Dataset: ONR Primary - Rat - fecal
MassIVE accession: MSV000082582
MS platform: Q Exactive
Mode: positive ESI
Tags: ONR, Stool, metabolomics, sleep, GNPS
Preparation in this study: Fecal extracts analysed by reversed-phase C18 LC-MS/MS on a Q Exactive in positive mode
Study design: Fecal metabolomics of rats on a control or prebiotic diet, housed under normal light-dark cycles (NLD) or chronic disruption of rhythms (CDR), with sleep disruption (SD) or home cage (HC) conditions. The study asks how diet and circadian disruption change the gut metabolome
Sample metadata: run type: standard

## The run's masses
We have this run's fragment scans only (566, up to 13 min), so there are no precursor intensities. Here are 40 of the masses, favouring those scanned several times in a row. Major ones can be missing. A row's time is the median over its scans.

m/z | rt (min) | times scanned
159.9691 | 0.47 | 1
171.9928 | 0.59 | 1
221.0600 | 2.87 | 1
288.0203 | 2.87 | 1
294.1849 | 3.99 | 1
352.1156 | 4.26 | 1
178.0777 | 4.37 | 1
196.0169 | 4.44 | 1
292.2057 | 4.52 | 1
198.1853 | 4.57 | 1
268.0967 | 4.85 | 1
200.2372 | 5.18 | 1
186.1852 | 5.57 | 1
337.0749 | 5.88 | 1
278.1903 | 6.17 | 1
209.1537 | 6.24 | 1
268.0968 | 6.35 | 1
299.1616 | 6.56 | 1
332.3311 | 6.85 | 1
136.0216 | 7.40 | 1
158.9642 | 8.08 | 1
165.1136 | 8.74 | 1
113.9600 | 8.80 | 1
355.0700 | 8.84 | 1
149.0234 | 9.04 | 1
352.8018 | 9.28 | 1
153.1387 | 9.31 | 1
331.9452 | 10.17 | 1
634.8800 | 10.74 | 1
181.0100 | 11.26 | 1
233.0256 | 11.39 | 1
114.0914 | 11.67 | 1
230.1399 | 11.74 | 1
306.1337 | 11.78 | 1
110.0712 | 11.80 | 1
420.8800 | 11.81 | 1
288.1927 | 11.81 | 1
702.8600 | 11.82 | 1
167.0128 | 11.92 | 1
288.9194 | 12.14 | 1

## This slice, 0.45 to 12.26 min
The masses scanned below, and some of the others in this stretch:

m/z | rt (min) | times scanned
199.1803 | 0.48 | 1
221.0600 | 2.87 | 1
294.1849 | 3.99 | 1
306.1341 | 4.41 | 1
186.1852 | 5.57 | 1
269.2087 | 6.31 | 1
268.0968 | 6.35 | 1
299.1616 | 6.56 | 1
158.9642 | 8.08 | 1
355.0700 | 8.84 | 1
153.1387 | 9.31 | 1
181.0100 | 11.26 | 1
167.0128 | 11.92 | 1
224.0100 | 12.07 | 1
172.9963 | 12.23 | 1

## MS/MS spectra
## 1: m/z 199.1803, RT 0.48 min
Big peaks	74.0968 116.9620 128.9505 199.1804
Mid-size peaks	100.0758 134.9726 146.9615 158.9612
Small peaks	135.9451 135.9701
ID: Tentative composition C11H23N2O+.
Peak assignments: 199.1804: precursor; 100.0758: C5H10NO+; 74.0968: C4H12N+
Candidates for C11H22N2O [M+H]+, with the chance of each: 0.10 3-cyclohexyl-1,1-diethylurea, CCN(CC)C(=O)NC1CCCCC1; 0.90 something else

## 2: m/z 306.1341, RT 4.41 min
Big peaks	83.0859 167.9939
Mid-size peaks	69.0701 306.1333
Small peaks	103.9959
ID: Ion C17H24NS2+, likely [M+H]+ of C17H23NS2; structure open.
Peak assignments: 306.1333: precursor; 167.9939: C7H6NS2+; 83.0859: C6H11+; 69.0701: C5H9+
Candidates for C17H23NS2 [M+H]+, with the chance of each: 0.14 CC1CCC(C(C)C)C(Sc2nc3ccccc3s2)C1; 0.05 2-(4-tert-butylcyclohexyl)sulfanyl-1,3-benzothiazole, CC(C)(C)C1CCC(Sc2nc3ccccc3s2)CC1; 0.81 something else

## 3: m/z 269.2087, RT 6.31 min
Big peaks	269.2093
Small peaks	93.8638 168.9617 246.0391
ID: Composition C14H30NaO3+; not identified further. This ion alone may not settle the call.

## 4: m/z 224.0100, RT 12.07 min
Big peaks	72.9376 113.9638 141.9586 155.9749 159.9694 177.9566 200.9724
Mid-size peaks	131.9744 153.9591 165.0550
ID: Likely inorganic or metal-containing ion.

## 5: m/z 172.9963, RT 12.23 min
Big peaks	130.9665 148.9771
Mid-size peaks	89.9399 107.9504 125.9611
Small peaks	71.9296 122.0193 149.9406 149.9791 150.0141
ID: Likely inorganic or metal-containing ion.

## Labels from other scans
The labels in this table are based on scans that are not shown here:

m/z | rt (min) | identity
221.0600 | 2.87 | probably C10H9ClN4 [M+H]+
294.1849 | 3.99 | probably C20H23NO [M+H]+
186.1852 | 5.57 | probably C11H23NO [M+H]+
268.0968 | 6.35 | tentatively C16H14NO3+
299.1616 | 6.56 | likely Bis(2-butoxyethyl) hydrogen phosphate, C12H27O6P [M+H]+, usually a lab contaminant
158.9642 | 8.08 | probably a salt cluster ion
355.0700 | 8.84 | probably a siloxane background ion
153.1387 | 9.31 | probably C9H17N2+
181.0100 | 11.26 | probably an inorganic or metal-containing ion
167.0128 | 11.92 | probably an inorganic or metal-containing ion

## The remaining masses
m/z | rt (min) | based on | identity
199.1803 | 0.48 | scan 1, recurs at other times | tentatively C11H23N2O+ (perhaps background, or a peak's tail)
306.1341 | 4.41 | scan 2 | probably C17H23NS2 [M+H]+
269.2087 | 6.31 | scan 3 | probably C14H30NaO3+
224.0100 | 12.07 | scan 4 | probably an inorganic or metal-containing ion
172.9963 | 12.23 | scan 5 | probably an inorganic or metal-containing ion